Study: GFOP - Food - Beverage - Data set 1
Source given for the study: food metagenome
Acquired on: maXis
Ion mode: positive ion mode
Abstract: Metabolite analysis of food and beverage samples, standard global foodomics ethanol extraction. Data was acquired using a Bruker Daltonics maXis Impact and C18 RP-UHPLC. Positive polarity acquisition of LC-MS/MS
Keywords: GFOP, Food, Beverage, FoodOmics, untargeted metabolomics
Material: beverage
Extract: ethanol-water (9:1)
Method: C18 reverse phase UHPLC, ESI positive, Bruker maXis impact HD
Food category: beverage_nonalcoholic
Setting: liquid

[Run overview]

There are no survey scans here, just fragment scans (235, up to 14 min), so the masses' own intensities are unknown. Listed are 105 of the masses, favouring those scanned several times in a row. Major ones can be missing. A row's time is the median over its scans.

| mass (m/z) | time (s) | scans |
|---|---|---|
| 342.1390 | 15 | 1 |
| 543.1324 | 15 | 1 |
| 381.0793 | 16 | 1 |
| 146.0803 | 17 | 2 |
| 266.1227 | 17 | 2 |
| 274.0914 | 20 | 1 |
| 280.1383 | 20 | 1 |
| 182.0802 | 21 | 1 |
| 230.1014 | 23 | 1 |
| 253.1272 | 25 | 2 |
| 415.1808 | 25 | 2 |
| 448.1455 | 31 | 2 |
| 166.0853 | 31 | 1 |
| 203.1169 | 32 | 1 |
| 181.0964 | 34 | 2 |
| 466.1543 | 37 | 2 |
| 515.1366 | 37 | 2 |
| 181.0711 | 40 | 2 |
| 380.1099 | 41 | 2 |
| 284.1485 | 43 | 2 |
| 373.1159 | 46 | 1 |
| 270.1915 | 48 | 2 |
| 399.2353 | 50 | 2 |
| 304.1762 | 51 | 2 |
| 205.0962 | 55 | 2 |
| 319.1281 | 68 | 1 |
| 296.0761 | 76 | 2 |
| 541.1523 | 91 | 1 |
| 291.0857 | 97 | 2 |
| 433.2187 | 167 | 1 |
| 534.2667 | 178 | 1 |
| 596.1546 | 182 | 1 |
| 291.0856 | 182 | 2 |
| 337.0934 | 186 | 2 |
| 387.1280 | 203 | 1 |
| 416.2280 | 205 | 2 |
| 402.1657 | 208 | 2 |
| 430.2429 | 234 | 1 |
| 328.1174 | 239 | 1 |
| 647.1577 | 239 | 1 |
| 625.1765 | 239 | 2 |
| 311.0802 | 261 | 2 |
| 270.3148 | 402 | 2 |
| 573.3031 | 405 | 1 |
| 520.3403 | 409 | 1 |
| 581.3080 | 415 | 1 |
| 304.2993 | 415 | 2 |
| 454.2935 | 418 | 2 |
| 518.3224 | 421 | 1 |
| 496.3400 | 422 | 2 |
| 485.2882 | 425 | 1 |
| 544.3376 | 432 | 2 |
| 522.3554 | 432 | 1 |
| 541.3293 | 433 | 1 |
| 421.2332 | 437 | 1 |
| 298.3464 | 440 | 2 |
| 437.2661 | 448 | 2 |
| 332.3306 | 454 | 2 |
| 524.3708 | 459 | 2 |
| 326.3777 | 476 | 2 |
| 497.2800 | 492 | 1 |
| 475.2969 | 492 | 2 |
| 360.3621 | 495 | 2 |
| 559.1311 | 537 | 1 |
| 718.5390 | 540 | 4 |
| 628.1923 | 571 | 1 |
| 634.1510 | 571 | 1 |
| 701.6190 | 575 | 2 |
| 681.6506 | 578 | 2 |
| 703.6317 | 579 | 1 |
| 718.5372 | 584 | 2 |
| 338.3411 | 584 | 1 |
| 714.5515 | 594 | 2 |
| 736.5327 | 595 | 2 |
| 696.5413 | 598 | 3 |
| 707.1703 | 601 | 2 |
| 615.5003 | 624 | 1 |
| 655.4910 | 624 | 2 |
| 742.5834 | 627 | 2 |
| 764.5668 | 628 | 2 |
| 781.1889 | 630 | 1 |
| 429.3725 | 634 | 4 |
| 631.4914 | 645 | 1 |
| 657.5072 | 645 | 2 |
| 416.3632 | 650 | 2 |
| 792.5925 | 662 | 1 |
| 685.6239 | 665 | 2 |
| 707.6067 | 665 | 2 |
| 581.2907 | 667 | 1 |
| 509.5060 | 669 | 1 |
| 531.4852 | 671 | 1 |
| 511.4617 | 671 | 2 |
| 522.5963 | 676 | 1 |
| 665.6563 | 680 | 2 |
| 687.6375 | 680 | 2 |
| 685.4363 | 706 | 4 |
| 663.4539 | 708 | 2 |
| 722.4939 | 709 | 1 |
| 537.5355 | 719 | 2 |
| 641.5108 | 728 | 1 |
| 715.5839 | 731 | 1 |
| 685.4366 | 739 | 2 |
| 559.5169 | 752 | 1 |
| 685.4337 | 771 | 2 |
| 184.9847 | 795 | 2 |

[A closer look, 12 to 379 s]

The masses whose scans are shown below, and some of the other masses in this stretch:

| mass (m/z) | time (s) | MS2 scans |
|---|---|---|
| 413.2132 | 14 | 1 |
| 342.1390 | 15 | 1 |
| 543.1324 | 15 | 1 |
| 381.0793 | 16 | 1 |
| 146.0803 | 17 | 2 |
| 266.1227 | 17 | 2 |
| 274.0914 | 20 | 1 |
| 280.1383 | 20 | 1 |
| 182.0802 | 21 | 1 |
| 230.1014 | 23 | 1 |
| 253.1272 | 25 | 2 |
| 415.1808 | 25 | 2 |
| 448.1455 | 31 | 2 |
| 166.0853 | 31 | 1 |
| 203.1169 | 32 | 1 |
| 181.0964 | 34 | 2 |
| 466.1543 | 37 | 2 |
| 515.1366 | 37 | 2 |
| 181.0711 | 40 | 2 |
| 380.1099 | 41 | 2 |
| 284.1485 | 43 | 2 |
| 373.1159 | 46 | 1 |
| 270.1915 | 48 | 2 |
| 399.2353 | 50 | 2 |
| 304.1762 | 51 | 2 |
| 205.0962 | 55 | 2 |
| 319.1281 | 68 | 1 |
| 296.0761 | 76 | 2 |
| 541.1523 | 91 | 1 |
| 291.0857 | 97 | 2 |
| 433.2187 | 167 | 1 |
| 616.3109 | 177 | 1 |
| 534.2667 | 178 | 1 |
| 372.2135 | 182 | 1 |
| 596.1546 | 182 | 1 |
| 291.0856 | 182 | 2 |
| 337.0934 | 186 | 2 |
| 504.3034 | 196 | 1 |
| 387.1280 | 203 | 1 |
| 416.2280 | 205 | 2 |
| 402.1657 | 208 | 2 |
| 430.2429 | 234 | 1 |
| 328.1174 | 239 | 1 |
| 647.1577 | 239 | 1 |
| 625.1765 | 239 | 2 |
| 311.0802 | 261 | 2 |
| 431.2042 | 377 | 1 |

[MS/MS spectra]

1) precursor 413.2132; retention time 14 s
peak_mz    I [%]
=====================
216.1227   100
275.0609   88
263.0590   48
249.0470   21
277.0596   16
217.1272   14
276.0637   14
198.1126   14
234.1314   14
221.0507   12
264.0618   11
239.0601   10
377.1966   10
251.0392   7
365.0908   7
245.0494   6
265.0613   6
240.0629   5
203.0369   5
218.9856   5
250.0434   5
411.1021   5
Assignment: The ion is C16H33N2O10+. A better scan would help confirm this. Much of the strong signal is not assigned to this ion.

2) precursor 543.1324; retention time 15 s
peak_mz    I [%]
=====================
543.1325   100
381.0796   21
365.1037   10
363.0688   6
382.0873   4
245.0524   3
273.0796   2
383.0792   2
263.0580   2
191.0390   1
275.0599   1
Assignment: Likely formula C21H28O15 ([M+Na]+, ion C21H28NaO15+). Confidence 0.88.
Peak assignments: 263.0580: C6H15O11+ | 273.0796: C8H17O10+ | 275.0599: C7H15O11+ | 363.0688: C15H16NaO9+ | 543.1325: precursor

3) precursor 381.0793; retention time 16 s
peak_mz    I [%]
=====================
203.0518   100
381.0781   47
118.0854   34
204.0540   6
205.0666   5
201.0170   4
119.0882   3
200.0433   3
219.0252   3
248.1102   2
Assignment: The ion is C15H18NaO10+. A better scan would help confirm this. Confidence 0.91.
Peak assignments: 203.0518: C6H12NaO6+ | 381.0781: precursor

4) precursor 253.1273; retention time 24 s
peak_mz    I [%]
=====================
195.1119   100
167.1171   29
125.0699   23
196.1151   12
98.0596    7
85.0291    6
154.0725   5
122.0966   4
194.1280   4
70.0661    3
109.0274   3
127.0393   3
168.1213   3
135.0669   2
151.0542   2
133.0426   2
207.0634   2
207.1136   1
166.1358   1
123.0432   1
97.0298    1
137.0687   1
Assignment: Likely formula C11H16N4O3 ([M+H]+, ion C11H17N4O3+). A better scan would help confirm this. Confidence 0.75.
Peak assignments: 85.0291: C4H5O2+ | 98.0596: C5H8NO+ | 125.0699: C6H9N2O+ | 167.1171: C9H15N2O+ (loss of C2H2N2O2) | 195.1119: C10H15N2O2+ (loss of CH2N2O)
Chance of each structure for C11H16N4O3 [M+H]+: Pro-His, O=C(O)C(Cc1cnc[nH]1)NC(=O)C1CCCN1, p=28% | Histidylproline, NC(Cc1c[nH]cn1)C(=O)N1CCCC1C(=O)O, p=5% | other, p=67%

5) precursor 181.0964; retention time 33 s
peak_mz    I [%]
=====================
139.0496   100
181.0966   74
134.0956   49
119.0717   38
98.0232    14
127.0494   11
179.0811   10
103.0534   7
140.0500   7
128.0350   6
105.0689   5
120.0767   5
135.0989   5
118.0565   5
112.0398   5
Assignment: Tentative composition C9H13N2O2+. A better scan would help confirm this. Confidence 0.66.
Peak assignments: 98.0232: C4H4NO2+ (loss of C5H9N) | 103.0534: C8H7+ (loss of CH6N2O2) | 105.0689: C8H9+ (loss of CH4N2O2) | 112.0398: C5H6NO2+ (loss of C4H7N) | 127.0494: C5H7N2O2+ (loss of C4H6) | 139.0496: C6H7N2O2+ (loss of C3H6) | 181.0966: precursor

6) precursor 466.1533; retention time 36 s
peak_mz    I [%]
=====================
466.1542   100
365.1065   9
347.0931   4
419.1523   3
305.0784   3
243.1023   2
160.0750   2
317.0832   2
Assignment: Ranked ion formulas (unconfirmed): C22H28NO8S+ 0.18. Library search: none.

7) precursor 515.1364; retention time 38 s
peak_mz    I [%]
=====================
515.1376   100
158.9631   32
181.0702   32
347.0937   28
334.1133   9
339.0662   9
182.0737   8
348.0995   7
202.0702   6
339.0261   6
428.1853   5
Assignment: Likely formula C20H28O14 ([M+Na]+, ion C20H28NaO14+). A better scan would help confirm this. Confidence 0.77.
Peak assignments: 181.0702: C6H13O6+ | 515.1376: precursor

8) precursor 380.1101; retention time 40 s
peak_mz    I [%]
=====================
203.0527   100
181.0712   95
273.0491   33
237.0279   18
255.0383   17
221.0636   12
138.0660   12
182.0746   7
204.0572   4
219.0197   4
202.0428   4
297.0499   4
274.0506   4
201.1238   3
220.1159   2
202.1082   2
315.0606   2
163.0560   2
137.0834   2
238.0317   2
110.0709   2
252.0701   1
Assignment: Ranked ion formulas (unconfirmed): C17H22N3O3S2+ 0.29; C16H18N3O8+ 0.26. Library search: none.

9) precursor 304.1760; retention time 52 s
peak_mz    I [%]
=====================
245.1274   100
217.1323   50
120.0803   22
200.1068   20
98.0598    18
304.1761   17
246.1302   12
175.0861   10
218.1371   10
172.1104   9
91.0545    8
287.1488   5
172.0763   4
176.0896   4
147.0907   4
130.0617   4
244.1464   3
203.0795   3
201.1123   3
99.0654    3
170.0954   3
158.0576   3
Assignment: Likely N=C(N)NCCCC1NC(=O)C(Cc2ccccc2)NC1=O or a close isomer (C15H21N5O2, [M+H]+). Confidence 0.79. Likely class: Carboxylic acids and derivatives.
Peak assignments: 91.0545: C7H7+ | 98.0598: C5H8NO+ | 120.0803: C8H10N+ | 172.0763: C11H10NO+ | 172.1104: C12H14N+ | 175.0861: C10H11N2O+ | 200.1068: C13H14NO+ | 217.1323: C13H17N2O+ (loss of C2H5N3O) | 245.1274: C14H17N2O2+ (loss of CH5N3) | 287.1488: C15H19N4O2+ (loss of NH3) | 304.1761: precursor

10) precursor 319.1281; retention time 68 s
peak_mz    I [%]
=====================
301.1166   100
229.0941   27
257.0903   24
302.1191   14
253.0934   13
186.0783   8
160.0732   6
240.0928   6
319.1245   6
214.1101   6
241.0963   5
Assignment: Likely formula C16H18N2O5 ([M+H]+, ion C16H19N2O5+). Confidence 0.83.
Peak assignments: 241.0963: C14H13N2O2+ (loss of C2H6O3) | 257.0903: C14H13N2O3+ (loss of C2H6O2) | 301.1166: C16H17N2O4+ (loss of H2O) | 319.1245: precursor

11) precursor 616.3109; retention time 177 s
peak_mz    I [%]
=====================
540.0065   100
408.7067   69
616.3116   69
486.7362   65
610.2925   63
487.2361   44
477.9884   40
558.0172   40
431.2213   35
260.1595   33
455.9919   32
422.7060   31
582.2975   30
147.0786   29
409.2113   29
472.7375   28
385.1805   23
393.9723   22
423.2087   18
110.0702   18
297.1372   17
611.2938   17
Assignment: Tentative composition C29H42N7O8+. This ion alone may not settle the call. Much of the strong signal is not assigned to this ion.

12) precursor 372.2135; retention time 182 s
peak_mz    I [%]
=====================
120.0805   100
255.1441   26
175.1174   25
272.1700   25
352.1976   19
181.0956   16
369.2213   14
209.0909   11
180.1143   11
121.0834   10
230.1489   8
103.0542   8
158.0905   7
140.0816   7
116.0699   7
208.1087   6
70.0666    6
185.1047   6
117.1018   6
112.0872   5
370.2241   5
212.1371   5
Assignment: By mass alone: 120.0805 C8H10N+, 117.1018 C5H13N2O+, 116.0699 C5H10NO2+, 103.0542 C8H7+. Commonly read as 120.0805 (phenylalanine immonium), though other structures fit. No formula scored well. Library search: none.

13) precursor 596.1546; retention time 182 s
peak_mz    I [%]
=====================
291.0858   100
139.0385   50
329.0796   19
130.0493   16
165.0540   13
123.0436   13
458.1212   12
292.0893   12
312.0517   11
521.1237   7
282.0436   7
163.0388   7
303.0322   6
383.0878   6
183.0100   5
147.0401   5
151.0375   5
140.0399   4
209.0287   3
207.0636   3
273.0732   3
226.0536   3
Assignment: Tentative composition C25H30N3O12S+. Confidence 0.67.
Peak assignments: 123.0436: C7H7O2+ | 130.0493: C5H8NO3+ | 139.0385: C7H7O3+ | 147.0401: C4H7N2O4+ | 151.0375: C8H7O3+ | 163.0388: C9H7O3+ | 165.0540: C9H9O3+ | 183.0100: C8H7O3S+ | 521.1237: C23H25N2O10S+ (loss of C2H5NO2)

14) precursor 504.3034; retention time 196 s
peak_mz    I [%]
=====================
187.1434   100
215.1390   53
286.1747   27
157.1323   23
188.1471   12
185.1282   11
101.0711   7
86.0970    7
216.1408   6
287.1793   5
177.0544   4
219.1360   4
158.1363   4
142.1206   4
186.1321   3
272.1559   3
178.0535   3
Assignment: Likely formula C22H41N5O8 ([M+H]+, ion C22H42N5O8+). Confidence 0.91. Likely class: Carboxylic acids and derivatives. A better scan would help confirm this.
Peak assignments: 86.0970: C5H12N+ | 101.0711: C4H9N2O+ | 157.1323: C8H17N2O+ | 177.0544: C10H9O3+ | 185.1282: C9H17N2O2+ | 187.1434: C9H19N2O2+ | 215.1390: C10H19N2O3+ | 219.1360: C14H19O2+ | 286.1747: C13H24N3O4+

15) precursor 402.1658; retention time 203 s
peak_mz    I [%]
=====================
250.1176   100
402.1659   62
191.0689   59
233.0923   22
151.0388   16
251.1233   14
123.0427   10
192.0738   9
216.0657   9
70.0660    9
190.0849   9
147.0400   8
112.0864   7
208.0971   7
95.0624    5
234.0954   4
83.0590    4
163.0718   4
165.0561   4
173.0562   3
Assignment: Likely formula C20H23N3O6 ([M+H]+, ion C20H24N3O6+). Confidence 0.79.
Peak assignments: 70.0660: C4H8N+ | 83.0590: C4H7N2+ | 112.0864: C5H10N3+ | 123.0427: C7H7O2+ | 147.0400: C4H7N2O4+ | 151.0388: C8H7O3+ | 163.0718: C5H11N2O4+ | 190.0849: C11H12NO2+ | 191.0689: C11H11O3+ | 208.0971: C11H14NO3+ | 216.0657: C12H10NO3+ | 233.0923: C12H13N2O3+ | 250.1176: C12H16N3O3+ | 402.1659: precursor

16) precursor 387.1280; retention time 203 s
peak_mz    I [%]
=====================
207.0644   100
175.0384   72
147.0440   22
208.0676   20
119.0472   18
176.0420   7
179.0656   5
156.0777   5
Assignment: Likely formula C17H22O10 ([M+H]+, ion C17H23O10+). Confidence 0.99. Likely class: Cinnamic acids and derivatives.
Peak assignments: 119.0472: C8H7O+ | 147.0440: C9H7O2+ | 175.0384: C10H7O3+ | 207.0644: C11H11O4+
Chance of each structure for C17H22O10 [M+H]+: COc1cc(C=CC(=O)OCC2OC(O)C(O)C(O)C2O)cc(OC)c1O, p=11% | Sinapoylhexoside, COc1cc(C=CC(=O)OC2OC(CO)C(O)C(O)C2O)cc(OC)c1O, p=10% | other, p=79%

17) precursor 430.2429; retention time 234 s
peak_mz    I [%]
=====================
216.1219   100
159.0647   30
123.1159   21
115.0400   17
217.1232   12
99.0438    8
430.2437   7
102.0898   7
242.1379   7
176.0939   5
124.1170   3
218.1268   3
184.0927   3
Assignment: Likely COC(=O)CCC(=O)OCCN1C(C)(C)CC(OC(=O)CCC(=O)OC)CC1(C)C (C21H35NO8, [M+H]+). Confidence 0.78. Likely class: Carboxylic acids and derivatives.
Peak assignments: 99.0438: C5H7O2+ | 102.0898: C5H12NO+ | 115.0400: C5H7O3+ (*C(=O)CCC(=O)OC) | 123.1159: C9H15+ | 159.0647: C7H11O4+ (*CCOC(=O)CCC(=O)OC) | 216.1219: C10H18NO4+ | 242.1379: C12H20NO4+ | 430.2437: precursor
Chance of each structure for C21H35NO8 [M+H]+: COC(=O)CCC(=O)OCCN1C(C)(C)CC(OC(=O)CCC(=O)OC)CC1(C)C, p=78% | other, p=22%

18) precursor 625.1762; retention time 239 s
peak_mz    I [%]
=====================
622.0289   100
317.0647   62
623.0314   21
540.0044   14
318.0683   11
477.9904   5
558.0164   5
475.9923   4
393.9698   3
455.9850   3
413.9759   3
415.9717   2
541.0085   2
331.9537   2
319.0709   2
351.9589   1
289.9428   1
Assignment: The ion is C28H33O16+. Much of the strong signal is not assigned to this ion.

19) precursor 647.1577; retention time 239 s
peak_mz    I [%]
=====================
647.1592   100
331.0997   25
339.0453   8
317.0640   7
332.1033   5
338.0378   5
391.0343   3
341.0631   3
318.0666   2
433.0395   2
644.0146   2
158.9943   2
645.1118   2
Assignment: Likely formula C28H32O16 ([M+Na]+, ion C28H32NaO16+). Confidence 0.99. Likely class: Flavonoids.
Chance of each structure for C28H32O16 [M+Na]+: Isorhamnetin 3-O-neohesperidoside, COc1cc(-c2oc3cc(O)cc(O)c3c(=O)c2OC2OC(CO)C(O)C(O)C2OC2OC(C)C(O)C(O)C2O)ccc1O, p=6% | 7-O-Methylrutin, COc1cc(O)c2c(=O)c(OC3OC(COC4OC(C)C(O)C(O)C4O)C(O)C(O)C3O)c(-c3ccc(O)c(O)c3)oc2c1, p=4% | other, p=90%

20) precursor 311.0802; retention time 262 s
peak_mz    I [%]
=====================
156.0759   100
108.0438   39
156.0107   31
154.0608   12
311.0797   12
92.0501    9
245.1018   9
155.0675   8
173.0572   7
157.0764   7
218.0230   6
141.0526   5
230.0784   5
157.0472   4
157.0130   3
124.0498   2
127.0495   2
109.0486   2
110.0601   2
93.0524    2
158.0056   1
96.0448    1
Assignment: Likely Sulfadimethoxine, COc1cc(NS(=O)(=O)c2ccc(N)cc2)nc(OC)n1 (C12H14N4O4S, [M+H]+). Confidence 0.79. Likely class: Benzene and substituted derivatives.
Peak assignments: 92.0501: C6H6N+ (*c1ccc(N)cc1) | 108.0438: C6H6NO+ | 154.0608: C6H8N3O2+ (*Nc1cc(OC)nc(OC)n1) | 156.0107: C6H6NO2S+ (*S(=O)(=O)c1ccc(N)cc1) | 156.0759: C6H10N3O2+ (*Nc1cc(OC)nc(OC)n1) | 218.0230: C6H8N3O4S+ (*S(=O)(=O)Nc1cc(OC)nc(OC)n1) | 245.1018: C12H13N4O2+ (loss of H2O2S) | 311.0797: precursor
Chance of each structure for C12H14N4O4S [M+H]+: Sulfadimethoxine, COc1cc(NS(=O)(=O)c2ccc(N)cc2)nc(OC)n1, p=79% | sulphamoprine, COc1cc(OC)nc(NS(=O)(=O)c2ccc(N)cc2)n1, p=9% | Sulfadoxine, COc1ncnc(NS(=O)(=O)c2ccc(N)cc2)c1OC, p=5% | other, p=7%

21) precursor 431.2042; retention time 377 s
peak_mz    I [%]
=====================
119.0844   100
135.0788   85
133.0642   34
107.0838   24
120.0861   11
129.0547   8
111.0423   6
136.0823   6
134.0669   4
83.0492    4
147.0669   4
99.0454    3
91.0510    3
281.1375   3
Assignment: Tentative composition C24H31O7+. Confidence 0.58.
Peak assignments: 107.0838: C8H11+ | 111.0423: C6H7O2+ | 119.0844: C9H11+ | 129.0547: C6H9O3+ | 133.0642: C9H9O+ | 135.0788: C9H11O+

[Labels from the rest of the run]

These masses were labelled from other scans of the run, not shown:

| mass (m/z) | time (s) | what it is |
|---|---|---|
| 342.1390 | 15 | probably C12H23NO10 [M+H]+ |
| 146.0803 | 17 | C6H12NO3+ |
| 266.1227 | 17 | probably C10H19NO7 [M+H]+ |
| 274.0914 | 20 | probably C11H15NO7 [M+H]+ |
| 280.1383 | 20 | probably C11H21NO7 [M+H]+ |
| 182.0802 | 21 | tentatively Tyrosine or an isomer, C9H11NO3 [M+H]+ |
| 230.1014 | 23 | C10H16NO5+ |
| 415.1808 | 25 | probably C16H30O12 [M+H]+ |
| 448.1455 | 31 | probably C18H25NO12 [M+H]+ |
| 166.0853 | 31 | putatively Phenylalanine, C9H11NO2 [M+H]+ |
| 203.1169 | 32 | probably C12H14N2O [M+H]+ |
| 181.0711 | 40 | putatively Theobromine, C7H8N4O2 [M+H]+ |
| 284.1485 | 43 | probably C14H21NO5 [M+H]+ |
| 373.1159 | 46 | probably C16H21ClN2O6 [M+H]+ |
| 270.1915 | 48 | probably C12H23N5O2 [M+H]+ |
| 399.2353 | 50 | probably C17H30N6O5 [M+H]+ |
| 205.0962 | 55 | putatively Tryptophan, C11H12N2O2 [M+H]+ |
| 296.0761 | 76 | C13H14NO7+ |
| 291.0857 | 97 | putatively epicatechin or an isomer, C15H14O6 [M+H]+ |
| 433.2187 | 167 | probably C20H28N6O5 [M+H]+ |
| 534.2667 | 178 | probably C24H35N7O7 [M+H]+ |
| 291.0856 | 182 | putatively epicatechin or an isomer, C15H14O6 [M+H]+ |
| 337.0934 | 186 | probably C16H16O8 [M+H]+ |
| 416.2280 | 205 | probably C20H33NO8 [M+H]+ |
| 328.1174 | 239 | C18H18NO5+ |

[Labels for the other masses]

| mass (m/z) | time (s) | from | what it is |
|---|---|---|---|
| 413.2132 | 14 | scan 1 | probably C16H33N2O10+ (the spectrum may be mixed) |
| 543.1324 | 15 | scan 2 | probably C21H28O15 [M+Na]+ |
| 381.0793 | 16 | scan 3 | probably C15H18NaO10+ |
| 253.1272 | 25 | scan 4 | probably C11H16N4O3 [M+H]+ |
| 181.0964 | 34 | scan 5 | tentatively C9H13N2O2+ |
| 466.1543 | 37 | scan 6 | unlabelled |
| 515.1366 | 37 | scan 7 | probably C20H28O14 [M+Na]+ |
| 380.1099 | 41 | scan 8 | unlabelled |
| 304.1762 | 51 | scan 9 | likely N=C(N)NCCCC1NC(=O)C(Cc2ccccc2)NC1=O or an isomer, C15H21N5O2 [M+H]+ |
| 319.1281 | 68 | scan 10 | probably C16H18N2O5 [M+H]+ |
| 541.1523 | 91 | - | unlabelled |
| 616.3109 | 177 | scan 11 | tentatively C29H42N7O8+ (the spectrum may be mixed) |
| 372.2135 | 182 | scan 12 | unlabelled |
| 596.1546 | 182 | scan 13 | tentatively C25H30N3O12S+ |
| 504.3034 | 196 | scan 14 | probably C22H41N5O8 [M+H]+ |
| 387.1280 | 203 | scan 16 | probably C17H22O10 [M+H]+ |
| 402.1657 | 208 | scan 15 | probably C20H23N3O6 [M+H]+ |
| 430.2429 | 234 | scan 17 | likely COC(=O)CCC(=O)OCCN1C(C)(C)CC(OC(=O)CCC(=O)OC)CC1(C)C, C21H35NO8 [M+H]+, usually a lab contaminant |
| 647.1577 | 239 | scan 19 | probably C28H32O16 [M+Na]+ |
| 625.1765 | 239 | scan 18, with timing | probably [M+H]+ of the molecule that gives 647.1577 (C28H32O16) |
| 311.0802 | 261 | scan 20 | likely Sulfadimethoxine, C12H14N4O4S [M+H]+, often an added standard |
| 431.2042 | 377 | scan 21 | tentatively C24H31O7+ |

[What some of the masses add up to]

- At 239 s, 2 masses probably come from one molecule, C28H32O16: 647.1577 [M+Na]+ and 625.1765 [M+H]+.